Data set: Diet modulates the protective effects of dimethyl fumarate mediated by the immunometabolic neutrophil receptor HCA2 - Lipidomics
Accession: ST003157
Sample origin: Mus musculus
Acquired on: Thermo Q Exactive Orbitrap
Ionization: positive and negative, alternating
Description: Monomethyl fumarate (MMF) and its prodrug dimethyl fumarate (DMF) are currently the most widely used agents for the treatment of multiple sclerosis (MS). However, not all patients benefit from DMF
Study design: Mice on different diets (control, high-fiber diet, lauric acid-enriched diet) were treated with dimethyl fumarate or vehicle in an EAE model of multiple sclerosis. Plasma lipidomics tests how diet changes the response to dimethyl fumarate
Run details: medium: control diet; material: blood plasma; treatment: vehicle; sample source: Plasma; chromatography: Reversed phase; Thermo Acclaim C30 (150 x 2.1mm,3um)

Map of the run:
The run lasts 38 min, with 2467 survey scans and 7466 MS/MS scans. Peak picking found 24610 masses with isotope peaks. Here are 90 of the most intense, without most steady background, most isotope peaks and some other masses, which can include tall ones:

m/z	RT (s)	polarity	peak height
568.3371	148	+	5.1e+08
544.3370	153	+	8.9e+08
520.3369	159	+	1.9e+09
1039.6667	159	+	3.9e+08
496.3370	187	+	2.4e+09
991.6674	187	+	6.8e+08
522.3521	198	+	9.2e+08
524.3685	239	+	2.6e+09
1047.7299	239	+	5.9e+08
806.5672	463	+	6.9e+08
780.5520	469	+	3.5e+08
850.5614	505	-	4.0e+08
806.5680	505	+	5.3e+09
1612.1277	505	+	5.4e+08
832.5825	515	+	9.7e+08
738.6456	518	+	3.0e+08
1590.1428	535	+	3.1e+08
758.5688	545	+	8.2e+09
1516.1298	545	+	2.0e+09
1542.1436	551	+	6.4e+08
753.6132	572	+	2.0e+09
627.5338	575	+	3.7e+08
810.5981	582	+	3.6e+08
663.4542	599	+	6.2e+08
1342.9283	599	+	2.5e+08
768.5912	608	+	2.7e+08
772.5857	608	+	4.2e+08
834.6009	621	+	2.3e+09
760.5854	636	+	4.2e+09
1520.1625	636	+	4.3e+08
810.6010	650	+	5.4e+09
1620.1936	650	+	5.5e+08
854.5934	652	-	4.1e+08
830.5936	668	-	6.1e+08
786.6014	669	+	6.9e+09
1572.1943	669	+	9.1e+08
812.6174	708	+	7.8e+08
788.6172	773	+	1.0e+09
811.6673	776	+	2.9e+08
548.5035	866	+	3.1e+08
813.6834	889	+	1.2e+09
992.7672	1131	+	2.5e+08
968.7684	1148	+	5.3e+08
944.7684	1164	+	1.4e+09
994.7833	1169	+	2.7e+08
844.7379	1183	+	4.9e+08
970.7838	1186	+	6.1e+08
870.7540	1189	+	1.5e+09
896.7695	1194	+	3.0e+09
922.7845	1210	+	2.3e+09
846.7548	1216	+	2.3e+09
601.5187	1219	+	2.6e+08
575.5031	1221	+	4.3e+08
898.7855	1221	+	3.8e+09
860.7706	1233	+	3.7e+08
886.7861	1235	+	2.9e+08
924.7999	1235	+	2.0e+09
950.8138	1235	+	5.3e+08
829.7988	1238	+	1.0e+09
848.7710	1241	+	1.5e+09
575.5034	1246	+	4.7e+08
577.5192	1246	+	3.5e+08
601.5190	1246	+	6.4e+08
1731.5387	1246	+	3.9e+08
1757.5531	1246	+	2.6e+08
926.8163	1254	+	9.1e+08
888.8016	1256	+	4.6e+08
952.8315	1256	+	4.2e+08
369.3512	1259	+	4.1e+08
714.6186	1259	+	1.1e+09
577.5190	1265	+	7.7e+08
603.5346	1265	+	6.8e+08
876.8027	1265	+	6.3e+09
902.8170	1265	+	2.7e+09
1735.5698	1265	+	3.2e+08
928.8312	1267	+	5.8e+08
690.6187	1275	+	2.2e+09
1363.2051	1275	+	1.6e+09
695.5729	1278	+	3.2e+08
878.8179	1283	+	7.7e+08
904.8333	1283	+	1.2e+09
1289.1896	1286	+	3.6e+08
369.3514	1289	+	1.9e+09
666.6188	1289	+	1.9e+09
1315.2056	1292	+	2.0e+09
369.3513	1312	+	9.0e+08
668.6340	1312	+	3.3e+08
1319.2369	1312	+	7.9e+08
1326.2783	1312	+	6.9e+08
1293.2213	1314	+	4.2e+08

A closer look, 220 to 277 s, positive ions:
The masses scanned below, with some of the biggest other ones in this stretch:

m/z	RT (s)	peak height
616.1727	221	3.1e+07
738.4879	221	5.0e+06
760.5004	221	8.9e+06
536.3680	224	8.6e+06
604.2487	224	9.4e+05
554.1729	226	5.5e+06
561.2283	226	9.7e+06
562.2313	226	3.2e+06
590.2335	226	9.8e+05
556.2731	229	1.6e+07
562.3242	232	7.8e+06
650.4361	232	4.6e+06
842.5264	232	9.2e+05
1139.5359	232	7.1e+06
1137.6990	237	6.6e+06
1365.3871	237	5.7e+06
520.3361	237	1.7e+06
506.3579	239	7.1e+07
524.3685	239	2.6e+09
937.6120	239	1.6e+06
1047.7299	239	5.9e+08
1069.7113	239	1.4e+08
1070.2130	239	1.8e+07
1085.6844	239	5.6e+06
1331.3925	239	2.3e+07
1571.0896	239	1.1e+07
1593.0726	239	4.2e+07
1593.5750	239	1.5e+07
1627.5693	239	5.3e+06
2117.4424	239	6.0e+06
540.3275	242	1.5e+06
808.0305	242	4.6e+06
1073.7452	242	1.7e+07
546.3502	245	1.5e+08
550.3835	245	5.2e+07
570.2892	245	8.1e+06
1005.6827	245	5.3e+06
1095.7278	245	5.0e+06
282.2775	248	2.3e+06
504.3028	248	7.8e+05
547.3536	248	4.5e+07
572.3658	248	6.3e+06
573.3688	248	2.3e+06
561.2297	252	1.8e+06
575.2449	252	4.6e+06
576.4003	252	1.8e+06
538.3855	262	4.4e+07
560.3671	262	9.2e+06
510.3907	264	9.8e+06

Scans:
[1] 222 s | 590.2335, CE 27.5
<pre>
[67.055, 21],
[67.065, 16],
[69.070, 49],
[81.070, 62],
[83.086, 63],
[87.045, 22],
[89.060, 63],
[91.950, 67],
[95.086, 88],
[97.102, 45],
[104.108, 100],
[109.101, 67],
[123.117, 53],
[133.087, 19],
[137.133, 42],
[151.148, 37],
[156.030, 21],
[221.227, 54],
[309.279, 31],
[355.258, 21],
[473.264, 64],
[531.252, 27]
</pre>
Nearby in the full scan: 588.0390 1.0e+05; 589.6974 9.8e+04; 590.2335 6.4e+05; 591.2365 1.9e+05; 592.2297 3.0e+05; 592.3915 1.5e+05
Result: Fragments with one fitting formula: 151.148 C11H19+, 137.133 C10H17+, 133.087 C6H13O3+, 123.117 C9H15+, 109.101 C8H13+, 104.108 C5H14NO+, 97.102 C7H13+, 95.086 C7H11+, 89.060 C4H9O2+, 87.045 C4H7O2+, 83.086 C6H11+, 81.070 C6H9+, 69.070 C5H9+, 67.055 C5H7+. Possible markers: 133.087 (polyethylene glycol unit), 104.108 (choline), 89.060 (polyethylene glycol unit).

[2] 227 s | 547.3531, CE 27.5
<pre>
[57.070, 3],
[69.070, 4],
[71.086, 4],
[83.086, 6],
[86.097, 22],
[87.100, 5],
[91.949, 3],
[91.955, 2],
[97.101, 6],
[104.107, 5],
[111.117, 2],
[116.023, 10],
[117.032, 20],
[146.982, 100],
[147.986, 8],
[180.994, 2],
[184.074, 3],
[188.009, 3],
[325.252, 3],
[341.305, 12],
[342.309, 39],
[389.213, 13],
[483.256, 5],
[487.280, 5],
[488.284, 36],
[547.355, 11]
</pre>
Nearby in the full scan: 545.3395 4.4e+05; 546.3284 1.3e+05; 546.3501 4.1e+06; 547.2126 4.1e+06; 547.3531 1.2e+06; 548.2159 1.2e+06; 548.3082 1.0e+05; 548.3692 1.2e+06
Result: Likely the lipid LPC 18:0 (C26H54NO7P, [M+Na]+). What was isolated is the M+1 isotope of that ion. The spectrum may be mixed.

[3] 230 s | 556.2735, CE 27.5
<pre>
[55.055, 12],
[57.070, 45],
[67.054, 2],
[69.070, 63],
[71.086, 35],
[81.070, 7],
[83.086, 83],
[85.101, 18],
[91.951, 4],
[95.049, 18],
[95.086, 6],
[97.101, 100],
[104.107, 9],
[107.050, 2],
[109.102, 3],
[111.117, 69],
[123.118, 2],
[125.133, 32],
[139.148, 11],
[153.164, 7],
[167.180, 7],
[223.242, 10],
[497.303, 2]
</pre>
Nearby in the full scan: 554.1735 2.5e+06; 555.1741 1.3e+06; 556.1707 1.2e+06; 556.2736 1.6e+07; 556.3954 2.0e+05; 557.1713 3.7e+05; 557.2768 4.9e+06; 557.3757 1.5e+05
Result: Tentative composition C28H46NO6S2+. This ion alone may not settle the call.
Assigned peaks: 55.055: C4H7+; 57.070: C4H9+; 69.070: C5H9+; 71.086: C5H11+; 81.070: C6H9+; 83.086: C6H11+; 85.101: C6H13+; 95.049: C6H7O+; 95.086: C7H11+; 97.101: C7H13+; 111.117: C8H15+; 125.133: C9H17+; 139.148: C10H19+; 153.164: C11H21+; 167.180: C12H23+; 223.242: C16H31+

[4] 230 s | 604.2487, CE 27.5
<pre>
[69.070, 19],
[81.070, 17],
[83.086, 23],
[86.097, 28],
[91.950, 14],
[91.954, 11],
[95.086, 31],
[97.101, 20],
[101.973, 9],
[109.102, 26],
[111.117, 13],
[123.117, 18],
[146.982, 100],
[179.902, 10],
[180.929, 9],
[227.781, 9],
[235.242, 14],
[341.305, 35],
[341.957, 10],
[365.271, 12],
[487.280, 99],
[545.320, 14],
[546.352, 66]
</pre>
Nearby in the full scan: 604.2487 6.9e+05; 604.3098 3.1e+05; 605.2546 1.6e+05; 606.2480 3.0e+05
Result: Fragments with one fitting formula: 123.117 C9H15+, 111.117 C8H15+, 109.102 C8H13+, 97.101 C7H13+, 95.086 C7H11+, 86.097 C5H12N+, 83.086 C6H11+, 81.070 C6H9+, 69.070 C5H9+. Possible markers: 86.097 (leucine or isoleucine immonium).

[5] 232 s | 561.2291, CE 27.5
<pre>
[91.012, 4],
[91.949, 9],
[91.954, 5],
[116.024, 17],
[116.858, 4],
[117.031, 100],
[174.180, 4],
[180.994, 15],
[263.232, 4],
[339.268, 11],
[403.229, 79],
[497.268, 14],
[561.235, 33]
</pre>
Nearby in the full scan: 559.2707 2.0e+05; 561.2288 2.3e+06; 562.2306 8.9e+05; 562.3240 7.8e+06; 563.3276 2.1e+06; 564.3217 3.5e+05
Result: C28H42NaO6S2+; most likely C28H42O6S2 as [M+Na]+. No structure assigned.
Ranked candidates for C28H42O6S2 [M+Na]+: 0.18 CCCCCCCCCCCCCCCC(S(=O)(=O)Oc1ccccc1)S(=O)(=O)Oc1ccccc1 (in silico); 0.82 something else
Assigned peaks: 116.024: C6H5NaO+•; 117.031: C6H6NaO+; 180.994: C6H6NaO3S+; 497.268: C28H42NaO4S+ (O2S lost); 561.235: C28H42NaO6S2+ precursor

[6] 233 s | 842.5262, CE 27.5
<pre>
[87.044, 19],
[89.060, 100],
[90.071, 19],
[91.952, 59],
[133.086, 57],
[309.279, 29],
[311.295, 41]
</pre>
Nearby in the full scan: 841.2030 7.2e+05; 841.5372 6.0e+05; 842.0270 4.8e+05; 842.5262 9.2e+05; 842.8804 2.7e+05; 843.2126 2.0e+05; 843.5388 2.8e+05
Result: Tentative composition C37H80NO19+.
Assigned peaks: 87.044: C4H7O2+; 89.060: C4H9O2+; 133.086: C6H13O3+; 309.279: C20H37O2+; 311.295: C20H39O2+

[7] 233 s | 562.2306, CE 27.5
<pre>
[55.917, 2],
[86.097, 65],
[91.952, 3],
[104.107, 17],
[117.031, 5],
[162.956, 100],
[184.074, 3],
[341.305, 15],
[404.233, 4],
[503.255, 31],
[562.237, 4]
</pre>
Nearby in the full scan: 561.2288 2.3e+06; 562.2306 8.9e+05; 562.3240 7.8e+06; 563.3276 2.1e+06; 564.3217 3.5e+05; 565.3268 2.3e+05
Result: Fragments with one fitting formula: 104.107 C5H14NO+, 86.097 C5H12N+. Possible markers: 104.107 (choline). The spectrum may be mixed.

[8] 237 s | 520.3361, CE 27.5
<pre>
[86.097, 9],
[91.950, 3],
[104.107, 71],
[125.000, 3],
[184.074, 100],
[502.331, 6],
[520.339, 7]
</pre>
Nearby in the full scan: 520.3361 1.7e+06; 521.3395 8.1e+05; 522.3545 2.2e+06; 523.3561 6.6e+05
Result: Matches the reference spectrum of LPC 18:2: C26H50NO7P, ion [M+H]+.
Assigned peaks: 86.097: C5H12N+; 104.107: C5H14NO+; 184.074: C5H15NO4P+; 502.331: C26H49NO6P+ (H2O lost); 520.339: C26H51NO7P+ precursor

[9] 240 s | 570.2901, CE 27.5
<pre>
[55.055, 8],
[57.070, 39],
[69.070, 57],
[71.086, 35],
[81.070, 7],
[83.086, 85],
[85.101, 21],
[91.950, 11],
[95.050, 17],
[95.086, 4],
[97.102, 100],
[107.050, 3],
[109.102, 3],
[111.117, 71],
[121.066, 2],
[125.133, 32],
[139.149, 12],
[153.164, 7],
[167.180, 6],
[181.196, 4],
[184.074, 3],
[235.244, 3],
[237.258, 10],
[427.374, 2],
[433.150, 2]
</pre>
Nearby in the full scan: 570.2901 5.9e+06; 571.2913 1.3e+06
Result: Fragments with one fitting formula: 167.180 C12H23+, 153.164 C11H21+, 139.149 C10H19+, 125.133 C9H17+, 111.117 C8H15+, 97.102 C7H13+, 85.101 C6H13+, 83.086 C6H11+, 81.070 C6H9+, 71.086 C5H11+, 69.070 C5H9+, 57.070 C4H9+, 55.055 C4H7+. Formula candidates: C28H44NO11+, score 0.27.

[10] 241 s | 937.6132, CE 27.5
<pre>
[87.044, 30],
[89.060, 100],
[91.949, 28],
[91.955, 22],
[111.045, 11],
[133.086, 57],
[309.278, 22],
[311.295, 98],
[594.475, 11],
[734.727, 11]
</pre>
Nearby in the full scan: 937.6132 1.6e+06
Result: Fragments with one fitting formula: 89.060 C4H9O2+, 87.044 C4H7O2+. Possible markers: 89.060 (polyethylene glycol unit).

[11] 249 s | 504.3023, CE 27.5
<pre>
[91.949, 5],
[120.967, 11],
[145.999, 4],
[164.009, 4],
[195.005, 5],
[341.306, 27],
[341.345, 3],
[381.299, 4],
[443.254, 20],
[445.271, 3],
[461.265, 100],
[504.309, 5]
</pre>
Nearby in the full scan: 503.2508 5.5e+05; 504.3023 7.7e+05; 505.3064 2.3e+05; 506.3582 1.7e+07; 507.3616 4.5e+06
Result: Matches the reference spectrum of LPE 18:0: C23H48NO7P, ion [M+Na]+.
Assigned peaks: 145.999: C2H6NNaO3P+; 164.009: C2H8NNaO4P+; 341.306: C21H41O3+; 381.299: C21H42NaO4+; 443.254: C21H41NaO6P+ (C2H7NO lost); 461.265: C21H43NaO7P+ (C2H5N lost); 504.309: C23H48NNaO7P+ precursor

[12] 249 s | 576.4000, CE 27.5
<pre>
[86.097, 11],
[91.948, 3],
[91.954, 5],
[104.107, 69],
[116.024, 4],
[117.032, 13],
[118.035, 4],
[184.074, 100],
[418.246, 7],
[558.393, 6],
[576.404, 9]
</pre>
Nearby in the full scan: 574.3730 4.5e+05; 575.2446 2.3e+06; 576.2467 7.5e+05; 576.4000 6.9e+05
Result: C30H59NO7P+; most likely C30H58NO7P as [M+H]+. No structure assigned. Class: Glycerophospholipids.
Assigned peaks: 86.097: C5H12N+; 104.107: C5H14NO+; 184.074: C5H15NO4P+; 558.393: C30H57NO6P+ (H2O lost); 576.404: C30H59NO7P+ precursor

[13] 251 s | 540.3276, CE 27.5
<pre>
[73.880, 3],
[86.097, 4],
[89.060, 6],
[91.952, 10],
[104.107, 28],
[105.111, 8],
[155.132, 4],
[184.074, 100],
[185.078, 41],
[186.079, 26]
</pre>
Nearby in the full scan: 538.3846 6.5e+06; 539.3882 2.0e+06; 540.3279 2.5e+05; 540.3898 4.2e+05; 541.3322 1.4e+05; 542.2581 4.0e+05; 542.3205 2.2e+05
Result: The ion is C25H51NO9P+. Class: Glycerophospholipids.
Assigned peaks: 86.097: C5H12N+; 89.060: C4H9O2+; 104.107: C5H14NO+; 184.074: C5H15NO4P+

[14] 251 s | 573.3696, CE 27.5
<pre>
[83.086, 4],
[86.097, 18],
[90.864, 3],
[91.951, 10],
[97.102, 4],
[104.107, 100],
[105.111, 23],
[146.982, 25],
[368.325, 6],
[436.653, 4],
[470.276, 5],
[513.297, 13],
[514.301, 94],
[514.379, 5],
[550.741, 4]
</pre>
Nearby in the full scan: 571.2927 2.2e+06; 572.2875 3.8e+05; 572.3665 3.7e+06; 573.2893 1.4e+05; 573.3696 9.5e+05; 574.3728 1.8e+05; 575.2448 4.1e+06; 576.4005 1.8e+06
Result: [M+Na]+ of LPC 20:1, C28H56NO7P. What was isolated is the M+1 isotope of that ion.

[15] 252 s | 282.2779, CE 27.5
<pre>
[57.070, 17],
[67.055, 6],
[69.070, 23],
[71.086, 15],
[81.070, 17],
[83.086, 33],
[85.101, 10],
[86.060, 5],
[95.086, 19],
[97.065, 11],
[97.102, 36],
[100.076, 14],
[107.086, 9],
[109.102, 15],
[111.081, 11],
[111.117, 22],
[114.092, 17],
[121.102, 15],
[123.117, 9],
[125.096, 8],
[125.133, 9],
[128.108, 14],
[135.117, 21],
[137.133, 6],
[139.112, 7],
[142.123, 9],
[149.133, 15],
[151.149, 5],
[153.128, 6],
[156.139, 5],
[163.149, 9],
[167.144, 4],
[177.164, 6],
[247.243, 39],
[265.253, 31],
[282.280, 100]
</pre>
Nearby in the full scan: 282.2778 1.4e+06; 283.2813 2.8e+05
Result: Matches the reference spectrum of FA 18:1 amide: C18H35NO, ion [M+H]+. Belongs to fatty acid amide.
Assigned peaks: 57.070: C4H9+; 67.055: C5H7+; 69.070: C5H9+; 71.086: C5H11+; 81.070: C6H9+; 83.086: C6H11+; 85.101: C6H13+; 86.060: C4H8NO+; 95.086: C7H11+; 97.065: C6H9O+; 97.102: C7H13+; 100.076: C5H10NO+; 107.086: C8H11+; 109.102: C8H13+; 111.081: C7H11O+; 111.117: C8H15+; 114.092: C6H12NO+; 121.102: C9H13+; 123.117: C9H15+; 125.096: C8H13O+; 125.133: C9H17+; 128.108: C7H14NO+; 135.117: C10H15+; 137.133: C10H17+; 139.112: C9H15O+; 142.123: C8H16NO+; 149.133: C11H17+; 151.149: C11H19+; 153.128: C10H17O+; 156.139: C9H18NO+; 167.144: C11H19O+; 247.243: C18H31+ (H2O + NH3 lost); 265.253: C18H33O+ (NH3 lost); 282.280: C18H36NO+ precursor

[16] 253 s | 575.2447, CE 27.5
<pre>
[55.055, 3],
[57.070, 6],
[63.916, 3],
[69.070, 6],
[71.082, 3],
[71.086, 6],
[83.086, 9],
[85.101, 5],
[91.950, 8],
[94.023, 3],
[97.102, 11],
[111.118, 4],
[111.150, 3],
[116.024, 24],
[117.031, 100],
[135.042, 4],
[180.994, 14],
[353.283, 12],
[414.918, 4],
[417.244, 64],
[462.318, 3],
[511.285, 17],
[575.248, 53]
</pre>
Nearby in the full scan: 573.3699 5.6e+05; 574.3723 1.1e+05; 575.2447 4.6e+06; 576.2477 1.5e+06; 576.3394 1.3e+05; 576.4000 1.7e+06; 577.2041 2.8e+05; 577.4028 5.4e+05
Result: Fragments with one fitting formula: 97.102 C7H13+, 83.086 C6H11+, 71.086 C5H11+, 69.070 C5H9+, 57.070 C4H9+.

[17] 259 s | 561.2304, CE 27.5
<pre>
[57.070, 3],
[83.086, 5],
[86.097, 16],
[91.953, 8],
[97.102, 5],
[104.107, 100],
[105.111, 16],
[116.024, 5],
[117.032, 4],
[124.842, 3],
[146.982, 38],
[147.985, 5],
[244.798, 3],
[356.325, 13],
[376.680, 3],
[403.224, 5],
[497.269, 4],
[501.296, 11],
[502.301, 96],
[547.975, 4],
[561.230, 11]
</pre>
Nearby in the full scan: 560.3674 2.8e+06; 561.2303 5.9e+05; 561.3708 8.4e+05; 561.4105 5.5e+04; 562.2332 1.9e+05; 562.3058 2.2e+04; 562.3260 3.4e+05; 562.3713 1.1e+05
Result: Fragments with one fitting formula: 104.107 C5H14NO+, 86.097 C5H12N+. Possible markers: 104.107 (choline), 86.097 (leucine or isoleucine immonium). The spectrum may be mixed.

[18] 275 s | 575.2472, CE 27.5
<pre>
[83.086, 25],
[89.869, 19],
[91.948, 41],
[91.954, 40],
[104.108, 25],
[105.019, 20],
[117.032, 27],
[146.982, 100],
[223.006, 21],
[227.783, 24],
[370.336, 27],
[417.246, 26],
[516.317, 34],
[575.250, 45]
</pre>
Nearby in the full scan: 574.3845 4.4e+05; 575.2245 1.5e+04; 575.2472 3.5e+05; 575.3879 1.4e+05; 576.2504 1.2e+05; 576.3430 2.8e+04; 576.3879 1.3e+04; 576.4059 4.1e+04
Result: Fragments with one fitting formula: 105.019 C3H5O4+, 104.108 C5H14NO+, 83.086 C6H11+. Possible markers: 104.108 (choline).

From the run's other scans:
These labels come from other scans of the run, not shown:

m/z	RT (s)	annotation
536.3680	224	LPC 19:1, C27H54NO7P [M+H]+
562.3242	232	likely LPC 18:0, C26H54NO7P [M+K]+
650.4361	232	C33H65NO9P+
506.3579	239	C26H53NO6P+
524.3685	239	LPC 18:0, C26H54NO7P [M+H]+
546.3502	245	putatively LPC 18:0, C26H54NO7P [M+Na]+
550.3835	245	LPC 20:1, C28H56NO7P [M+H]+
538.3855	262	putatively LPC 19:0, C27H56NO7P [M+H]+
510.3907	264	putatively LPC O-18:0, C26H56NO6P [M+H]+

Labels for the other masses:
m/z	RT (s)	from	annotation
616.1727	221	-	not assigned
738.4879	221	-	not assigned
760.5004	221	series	probably a PEG-type polymer or detergent, one of a series with steps of C2H4O
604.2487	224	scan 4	not assigned
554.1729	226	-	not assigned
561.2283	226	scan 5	probably C28H42O6S2 [M+Na]+
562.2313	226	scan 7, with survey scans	probably an isotope peak of 561.2283
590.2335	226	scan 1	not assigned
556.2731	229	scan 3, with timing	probably [M+NH4]+ of the molecule that gives 561.2283 (C28H42O6S2)
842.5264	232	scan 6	tentatively C37H80NO19+
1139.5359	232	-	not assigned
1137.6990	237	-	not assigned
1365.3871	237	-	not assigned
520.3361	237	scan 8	putatively LPC 18:2, C26H50NO7P [M+H]+
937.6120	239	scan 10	not assigned
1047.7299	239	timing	probably [2M+H]+ of the molecule that gives 524.3685 (LPC 18:0)
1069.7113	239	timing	probably [2M+Na]+ of the molecule that gives 524.3685 (LPC 18:0)
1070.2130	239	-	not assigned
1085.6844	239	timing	probably [2M+K]+ of the molecule that gives 524.3685 (LPC 18:0)
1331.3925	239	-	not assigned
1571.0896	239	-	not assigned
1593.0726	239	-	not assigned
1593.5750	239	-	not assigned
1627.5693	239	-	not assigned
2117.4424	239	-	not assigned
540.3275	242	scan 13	C25H51NO9P+
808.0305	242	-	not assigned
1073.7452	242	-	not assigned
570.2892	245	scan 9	not assigned
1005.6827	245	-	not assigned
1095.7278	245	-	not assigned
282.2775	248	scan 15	putatively FA 18:1 amide, C18H35NO [M+H]+, usually a lab contaminant
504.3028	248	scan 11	putatively LPE 18:0, C23H48NO7P [M+Na]+
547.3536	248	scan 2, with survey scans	probably an isotope peak of 546.3502
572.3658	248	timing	probably [M+Na]+ of the molecule that gives 550.3835 (LPC 20:1)
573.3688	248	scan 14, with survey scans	probably an isotope peak of 572.3658
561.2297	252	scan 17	not assigned
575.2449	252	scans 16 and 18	not assigned
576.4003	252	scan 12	probably C30H58NO7P [M+H]+
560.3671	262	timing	probably [M+Na]+ of the molecule that gives 538.3855 (putatively LPC 19:0)

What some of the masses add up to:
- At 226 s, 2 masses probably come from one molecule, C28H42O6S2: 561.2283 [M+Na]+ and 556.2731 [M+NH4]+.
- At 239 s, 4 masses probably come from one molecule, LPC 18:0 (C26H54NO7P): 524.3685 [M+H]+, 1047.7299 [2M+H]+, 1069.7113 [2M+Na]+ and 1085.6844 [2M+K]+.
- At 245 s, 2 masses probably come from one molecule, LPC 20:1 (C28H56NO7P): 550.3835 [M+H]+ and 572.3658 [M+Na]+.
- At 262 s, 2 masses probably come from one molecule, putatively LPC 19:0 (C27H56NO7P): 538.3855 [M+H]+ and 560.3671 [M+Na]+.